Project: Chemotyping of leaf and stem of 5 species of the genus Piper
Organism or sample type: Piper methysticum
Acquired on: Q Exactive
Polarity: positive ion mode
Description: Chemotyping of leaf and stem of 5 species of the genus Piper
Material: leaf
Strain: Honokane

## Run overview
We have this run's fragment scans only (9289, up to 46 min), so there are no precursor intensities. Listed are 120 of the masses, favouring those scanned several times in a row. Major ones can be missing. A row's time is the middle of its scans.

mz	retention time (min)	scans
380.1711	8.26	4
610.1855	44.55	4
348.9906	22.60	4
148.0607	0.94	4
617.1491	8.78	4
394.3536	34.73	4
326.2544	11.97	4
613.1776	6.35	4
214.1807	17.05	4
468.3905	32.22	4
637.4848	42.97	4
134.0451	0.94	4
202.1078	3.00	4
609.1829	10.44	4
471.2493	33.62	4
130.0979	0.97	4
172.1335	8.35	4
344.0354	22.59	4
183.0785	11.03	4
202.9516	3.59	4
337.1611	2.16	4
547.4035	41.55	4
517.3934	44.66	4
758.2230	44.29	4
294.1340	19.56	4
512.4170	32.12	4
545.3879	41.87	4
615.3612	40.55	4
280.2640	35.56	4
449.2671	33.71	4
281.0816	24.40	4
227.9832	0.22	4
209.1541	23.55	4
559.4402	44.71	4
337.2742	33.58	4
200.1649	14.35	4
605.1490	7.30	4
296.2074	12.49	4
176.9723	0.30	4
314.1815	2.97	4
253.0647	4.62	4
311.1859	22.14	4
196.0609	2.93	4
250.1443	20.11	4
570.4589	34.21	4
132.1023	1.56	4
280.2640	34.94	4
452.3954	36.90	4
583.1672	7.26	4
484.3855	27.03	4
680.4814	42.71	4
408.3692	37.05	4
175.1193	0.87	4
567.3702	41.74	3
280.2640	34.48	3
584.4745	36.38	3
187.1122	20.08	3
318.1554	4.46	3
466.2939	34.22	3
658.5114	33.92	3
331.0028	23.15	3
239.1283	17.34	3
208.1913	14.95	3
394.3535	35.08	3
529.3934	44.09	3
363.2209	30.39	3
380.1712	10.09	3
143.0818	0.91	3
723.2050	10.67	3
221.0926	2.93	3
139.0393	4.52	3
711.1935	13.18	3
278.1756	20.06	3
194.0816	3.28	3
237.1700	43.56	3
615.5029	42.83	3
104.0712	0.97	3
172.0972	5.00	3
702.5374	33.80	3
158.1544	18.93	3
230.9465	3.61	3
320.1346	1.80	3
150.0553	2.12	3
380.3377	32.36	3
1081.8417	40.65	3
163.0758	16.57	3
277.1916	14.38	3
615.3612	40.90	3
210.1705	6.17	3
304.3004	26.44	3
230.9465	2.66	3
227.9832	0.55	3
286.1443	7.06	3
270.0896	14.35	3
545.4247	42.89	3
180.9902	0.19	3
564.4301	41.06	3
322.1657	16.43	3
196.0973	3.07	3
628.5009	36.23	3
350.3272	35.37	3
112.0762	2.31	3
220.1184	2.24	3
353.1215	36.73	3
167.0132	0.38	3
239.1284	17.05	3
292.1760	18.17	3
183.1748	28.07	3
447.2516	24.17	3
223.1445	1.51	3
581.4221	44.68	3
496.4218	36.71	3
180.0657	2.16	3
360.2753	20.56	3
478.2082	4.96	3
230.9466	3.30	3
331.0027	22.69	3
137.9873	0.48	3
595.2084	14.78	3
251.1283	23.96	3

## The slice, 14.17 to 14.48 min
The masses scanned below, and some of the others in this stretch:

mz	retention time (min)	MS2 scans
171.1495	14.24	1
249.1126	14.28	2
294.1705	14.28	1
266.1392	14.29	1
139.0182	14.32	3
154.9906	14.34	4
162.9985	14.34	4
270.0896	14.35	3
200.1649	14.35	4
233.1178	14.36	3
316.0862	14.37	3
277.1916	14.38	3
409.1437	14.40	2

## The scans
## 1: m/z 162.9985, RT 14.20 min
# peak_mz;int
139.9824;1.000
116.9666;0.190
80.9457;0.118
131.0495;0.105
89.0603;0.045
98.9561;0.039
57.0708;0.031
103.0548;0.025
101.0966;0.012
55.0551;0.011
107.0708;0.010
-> Likely inorganic or metal-containing ion.

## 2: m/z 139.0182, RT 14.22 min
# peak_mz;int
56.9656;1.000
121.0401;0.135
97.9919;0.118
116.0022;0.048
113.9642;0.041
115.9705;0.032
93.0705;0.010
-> Reads as calcium adduct ion (CaC4H7N2O+).

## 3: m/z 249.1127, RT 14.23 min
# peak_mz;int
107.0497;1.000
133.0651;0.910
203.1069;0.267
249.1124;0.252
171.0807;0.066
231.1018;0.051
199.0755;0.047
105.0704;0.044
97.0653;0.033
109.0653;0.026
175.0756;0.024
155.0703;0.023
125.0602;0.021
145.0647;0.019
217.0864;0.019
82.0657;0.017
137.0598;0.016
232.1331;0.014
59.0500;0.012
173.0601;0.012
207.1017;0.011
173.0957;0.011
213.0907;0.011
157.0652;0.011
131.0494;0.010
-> Level 3: related to the [M+H]+ ion of Dihydrokavain, COC1=CC(=O)OC(CCc2ccccc2)C1, with +O (+15.9949 Da). That gives C14H16O4 ([M+H]+). Probably an extra oxygen (hydroxylated or oxidized form); the site is not known. Treat the relationship as a lead only.
Peak formulas, by exact mass:
- 249.1124 C14H17O4+ (precursor)
- 231.1018 C14H15O3+ (loss of H2O)
- 217.0864 C13H13O3+ (loss of CH4O)
- 213.0907 C14H13O2+ (loss of 2 H2O)
- 207.1017 C12H15O3+ (loss of C2H2O)
- 203.1069 C13H15O2+ (loss of CH2O2)
- 199.0755 C13H11O2+
- 175.0756 C11H11O2+ (loss of C3H6O2)
- 173.0957 C12H13O+ (loss of C2H4O3)
- 173.0601 C11H9O2+ (loss of C3H8O2)
- 171.0807 C12H11O+ (loss of C2H6O3)
- 157.0652 C11H9O+ (loss of C3H8O3)
- 145.0647 C10H9O+
- 137.0598 C8H9O2+
- 133.0651 C9H9O+
- 131.0494 C9H7O+
- 125.0602 C7H9O2+
- 109.0653 C7H9O+
- 107.0497 C7H7O+
- 105.0704 C8H9+
- 59.0500 C3H7O+

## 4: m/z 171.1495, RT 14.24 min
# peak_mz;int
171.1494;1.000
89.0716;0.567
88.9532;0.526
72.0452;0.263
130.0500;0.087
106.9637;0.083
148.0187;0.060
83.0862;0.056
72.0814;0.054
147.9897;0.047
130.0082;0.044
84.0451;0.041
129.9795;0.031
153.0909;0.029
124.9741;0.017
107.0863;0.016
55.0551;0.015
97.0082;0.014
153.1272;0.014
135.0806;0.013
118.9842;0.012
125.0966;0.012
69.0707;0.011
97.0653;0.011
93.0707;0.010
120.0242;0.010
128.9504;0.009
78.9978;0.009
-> [M+H]+ of C9H18N2O; best candidate, uncertain: 3-Cyclohexyl-1,1-dimethylurea, CN(C)C(=O)NC1CCCCC1.
Candidates for C9H18N2O [M+H]+, with the chance of each:
- 3-Cyclohexyl-1,1-dimethylurea, CN(C)C(=O)NC1CCCCC1 (0.52)
- other (0.48)
Peak formulas, by exact mass:
- 171.1494 C9H19N2O+ (precursor)
- 89.0716 C3H9N2O+ (loss of C6H10)
- 84.0451 C4H6NO+ (loss of C5H13N)
- 83.0862 C6H11+ (loss of C3H8N2O)
- 72.0814 C4H10N+ (loss of C5H9NO)
- 72.0452 C3H6NO+ (loss of C6H13N)

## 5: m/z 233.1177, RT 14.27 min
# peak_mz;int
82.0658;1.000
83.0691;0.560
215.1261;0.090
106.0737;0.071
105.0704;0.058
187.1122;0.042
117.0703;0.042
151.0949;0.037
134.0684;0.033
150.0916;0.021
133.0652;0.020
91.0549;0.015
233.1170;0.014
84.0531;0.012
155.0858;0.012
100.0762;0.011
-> Composition C14H17O3+; not identified further. Some main peaks are unassigned, so the spectrum may be mixed.

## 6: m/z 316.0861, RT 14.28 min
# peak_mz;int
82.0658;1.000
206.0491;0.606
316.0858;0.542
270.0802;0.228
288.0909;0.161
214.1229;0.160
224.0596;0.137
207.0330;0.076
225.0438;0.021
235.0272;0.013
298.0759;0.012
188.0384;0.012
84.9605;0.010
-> Mass differences fit CO to 288.0909, CH2O2 to 270.0802.

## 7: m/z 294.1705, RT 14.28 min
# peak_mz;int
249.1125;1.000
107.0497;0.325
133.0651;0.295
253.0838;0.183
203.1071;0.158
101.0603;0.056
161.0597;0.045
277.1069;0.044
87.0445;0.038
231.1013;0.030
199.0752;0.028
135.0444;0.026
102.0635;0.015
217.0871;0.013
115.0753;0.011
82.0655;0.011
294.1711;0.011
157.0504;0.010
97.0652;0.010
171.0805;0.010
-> Best ion formula, uncertain: C16H24NO4+.
Peak formulas, by exact mass:
- 294.1711 C16H24NO4+ (precursor)
- 249.1125 C14H17O4+ (loss of C2H7N)
- 203.1071 C13H15O2+ (loss of C3H9NO2)
- 161.0597 C10H9O2+
- 133.0651 C9H9O+
- 107.0497 C7H7O+
- 101.0603 C5H9O2+

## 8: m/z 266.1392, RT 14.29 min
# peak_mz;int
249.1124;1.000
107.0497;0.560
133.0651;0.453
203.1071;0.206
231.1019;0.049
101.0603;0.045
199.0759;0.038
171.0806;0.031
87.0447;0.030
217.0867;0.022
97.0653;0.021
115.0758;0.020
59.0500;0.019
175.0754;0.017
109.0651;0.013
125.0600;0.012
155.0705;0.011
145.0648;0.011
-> Comes out with scan 3, and together they fit one molecule, C14H16O4, as [M+H]+ there and [M+NH4]+ here. That would make the ion C14H20NO4+.
Peak formulas, by exact mass:
- 249.1124 C14H17O4+ (loss of NH3)
- 231.1019 C14H15O3+ (loss of H2O + NH3)
- 203.1071 C13H15O2+ (loss of CH5NO2)
- 133.0651 C9H9O+
- 107.0497 C7H7O+
- 101.0603 C5H9O2+

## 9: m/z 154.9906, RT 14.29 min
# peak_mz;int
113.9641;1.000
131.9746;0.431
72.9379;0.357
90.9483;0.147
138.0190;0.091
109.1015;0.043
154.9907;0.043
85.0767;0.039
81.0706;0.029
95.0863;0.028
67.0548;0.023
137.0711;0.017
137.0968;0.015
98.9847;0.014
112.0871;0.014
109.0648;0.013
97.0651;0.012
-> Likely inorganic or metal-containing ion.

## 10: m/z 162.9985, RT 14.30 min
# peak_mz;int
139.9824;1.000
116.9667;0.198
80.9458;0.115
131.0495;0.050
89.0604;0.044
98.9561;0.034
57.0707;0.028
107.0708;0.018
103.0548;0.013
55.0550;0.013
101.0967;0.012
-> Likely inorganic or metal-containing ion.

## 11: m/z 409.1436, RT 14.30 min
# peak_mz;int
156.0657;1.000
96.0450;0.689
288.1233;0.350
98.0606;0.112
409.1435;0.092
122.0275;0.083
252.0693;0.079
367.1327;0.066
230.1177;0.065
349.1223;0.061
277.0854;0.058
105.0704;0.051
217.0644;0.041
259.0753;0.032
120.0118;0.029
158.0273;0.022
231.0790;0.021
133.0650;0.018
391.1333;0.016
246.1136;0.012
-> Composition C19H25N2O6S+; not identified further. Class: Carboxylic acids and derivatives.
Peak formulas, by exact mass:
- 409.1435 C19H25N2O6S+ (precursor)
- 367.1327 C17H23N2O5S+ (loss of C2H2O)
- 349.1223 C17H21N2O4S+ (loss of C2H4O2)
- 288.1233 C16H18NO4+
- 277.0854 C10H17N2O5S+
- 252.0693 C12H14NO3S+
- 230.1177 C14H16NO2+
- 156.0657 C7H10NO3+
- 122.0275 C3H8NO2S+
- 105.0704 C8H9+
- 98.0606 C5H8NO+
- 96.0450 C5H6NO+

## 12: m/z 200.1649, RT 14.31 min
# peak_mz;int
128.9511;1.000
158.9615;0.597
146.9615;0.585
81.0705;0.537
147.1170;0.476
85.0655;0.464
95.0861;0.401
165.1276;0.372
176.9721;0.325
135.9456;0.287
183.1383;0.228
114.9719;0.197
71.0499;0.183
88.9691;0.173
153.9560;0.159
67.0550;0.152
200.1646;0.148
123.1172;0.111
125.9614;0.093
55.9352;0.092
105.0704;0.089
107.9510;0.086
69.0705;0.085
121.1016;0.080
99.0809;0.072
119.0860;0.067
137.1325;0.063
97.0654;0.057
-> Best ion formula, uncertain: C11H22NO2+. Some main peaks are unassigned, so the spectrum may be mixed.

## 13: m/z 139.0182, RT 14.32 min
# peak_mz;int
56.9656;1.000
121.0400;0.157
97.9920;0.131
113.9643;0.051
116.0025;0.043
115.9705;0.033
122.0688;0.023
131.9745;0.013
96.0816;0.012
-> Reads as calcium adduct ion (CaC4H7N2O+).

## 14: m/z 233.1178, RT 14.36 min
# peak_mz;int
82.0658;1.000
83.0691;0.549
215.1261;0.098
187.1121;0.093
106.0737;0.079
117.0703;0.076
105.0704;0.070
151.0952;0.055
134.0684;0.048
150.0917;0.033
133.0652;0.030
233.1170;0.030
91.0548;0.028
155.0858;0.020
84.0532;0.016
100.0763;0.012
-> Composition C14H17O3+; not identified further. Some main peaks are unassigned, so the spectrum may be mixed.

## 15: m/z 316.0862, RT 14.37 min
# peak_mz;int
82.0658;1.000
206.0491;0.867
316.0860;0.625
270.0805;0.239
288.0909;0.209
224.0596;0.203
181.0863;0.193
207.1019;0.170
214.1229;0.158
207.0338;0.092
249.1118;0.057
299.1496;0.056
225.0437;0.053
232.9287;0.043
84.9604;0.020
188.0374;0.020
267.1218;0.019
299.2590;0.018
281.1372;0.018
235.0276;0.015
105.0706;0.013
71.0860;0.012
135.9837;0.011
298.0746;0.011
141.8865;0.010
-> Mass differences fit CO to 288.0909, CH2O2 to 270.0805.

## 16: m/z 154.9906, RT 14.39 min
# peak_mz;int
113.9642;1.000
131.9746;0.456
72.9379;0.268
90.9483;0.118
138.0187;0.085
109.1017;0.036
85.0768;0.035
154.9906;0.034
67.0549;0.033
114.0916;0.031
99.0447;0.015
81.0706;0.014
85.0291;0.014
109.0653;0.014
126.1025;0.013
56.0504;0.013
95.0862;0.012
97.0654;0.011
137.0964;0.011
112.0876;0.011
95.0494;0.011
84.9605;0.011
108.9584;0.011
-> Likely inorganic or metal-containing ion.

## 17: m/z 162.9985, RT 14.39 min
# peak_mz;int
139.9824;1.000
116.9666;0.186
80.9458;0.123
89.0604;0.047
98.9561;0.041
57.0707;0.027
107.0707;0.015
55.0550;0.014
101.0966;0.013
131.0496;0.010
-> Likely inorganic or metal-containing ion.

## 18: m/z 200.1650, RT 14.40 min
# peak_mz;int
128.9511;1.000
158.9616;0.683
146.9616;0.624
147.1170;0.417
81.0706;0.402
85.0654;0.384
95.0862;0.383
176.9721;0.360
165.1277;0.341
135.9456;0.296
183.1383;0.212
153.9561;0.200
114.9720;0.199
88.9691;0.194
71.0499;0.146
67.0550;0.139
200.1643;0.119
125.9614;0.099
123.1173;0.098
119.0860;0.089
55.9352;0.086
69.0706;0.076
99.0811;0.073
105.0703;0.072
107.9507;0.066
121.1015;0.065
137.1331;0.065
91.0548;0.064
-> Best ion formula, uncertain: C11H22NO2+. Some main peaks are unassigned, so the spectrum may be mixed.

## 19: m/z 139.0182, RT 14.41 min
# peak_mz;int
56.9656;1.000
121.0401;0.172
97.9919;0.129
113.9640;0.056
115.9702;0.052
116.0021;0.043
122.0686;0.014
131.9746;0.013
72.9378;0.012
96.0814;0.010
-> Reads as calcium adduct ion (CaC4H7N2O+).

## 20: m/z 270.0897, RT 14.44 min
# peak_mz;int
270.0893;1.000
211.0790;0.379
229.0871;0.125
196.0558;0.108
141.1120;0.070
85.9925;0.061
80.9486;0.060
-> Composition C14H17KNO2+; not identified further. This ion alone may not settle the call.

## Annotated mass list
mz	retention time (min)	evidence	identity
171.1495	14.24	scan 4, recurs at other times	tentatively 3-Cyclohexyl-1,1-dimethylurea, C9H18N2O [M+H]+ (perhaps background, or a peak's tail)
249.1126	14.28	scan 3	probably C14H16O4 [M+H]+
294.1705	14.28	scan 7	tentatively C16H24NO4+
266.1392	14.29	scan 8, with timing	probably [M+NH4]+ of the molecule that gives 249.1126 (C14H16O4)
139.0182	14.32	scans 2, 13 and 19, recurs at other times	probably a calcium adduct ion (perhaps background, or a peak's tail)
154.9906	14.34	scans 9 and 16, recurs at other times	probably an inorganic or metal-containing ion (perhaps background, or a peak's tail)
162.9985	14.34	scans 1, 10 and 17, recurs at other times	probably an inorganic or metal-containing ion (perhaps background, or a peak's tail)
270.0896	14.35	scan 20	probably C14H17KNO2+
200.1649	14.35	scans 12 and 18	tentatively C11H22NO2+ (the spectrum may be mixed)
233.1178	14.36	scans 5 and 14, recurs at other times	probably C14H17O3+ (the spectrum may be mixed) (perhaps background, or a peak's tail)
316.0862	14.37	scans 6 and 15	unknown
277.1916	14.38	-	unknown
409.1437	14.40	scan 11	C19H25N2O6S+

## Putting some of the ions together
- At 14.28 min, 2 masses probably come from one molecule, C14H16O4: 249.1126 [M+H]+ and 266.1392 [M+NH4]+.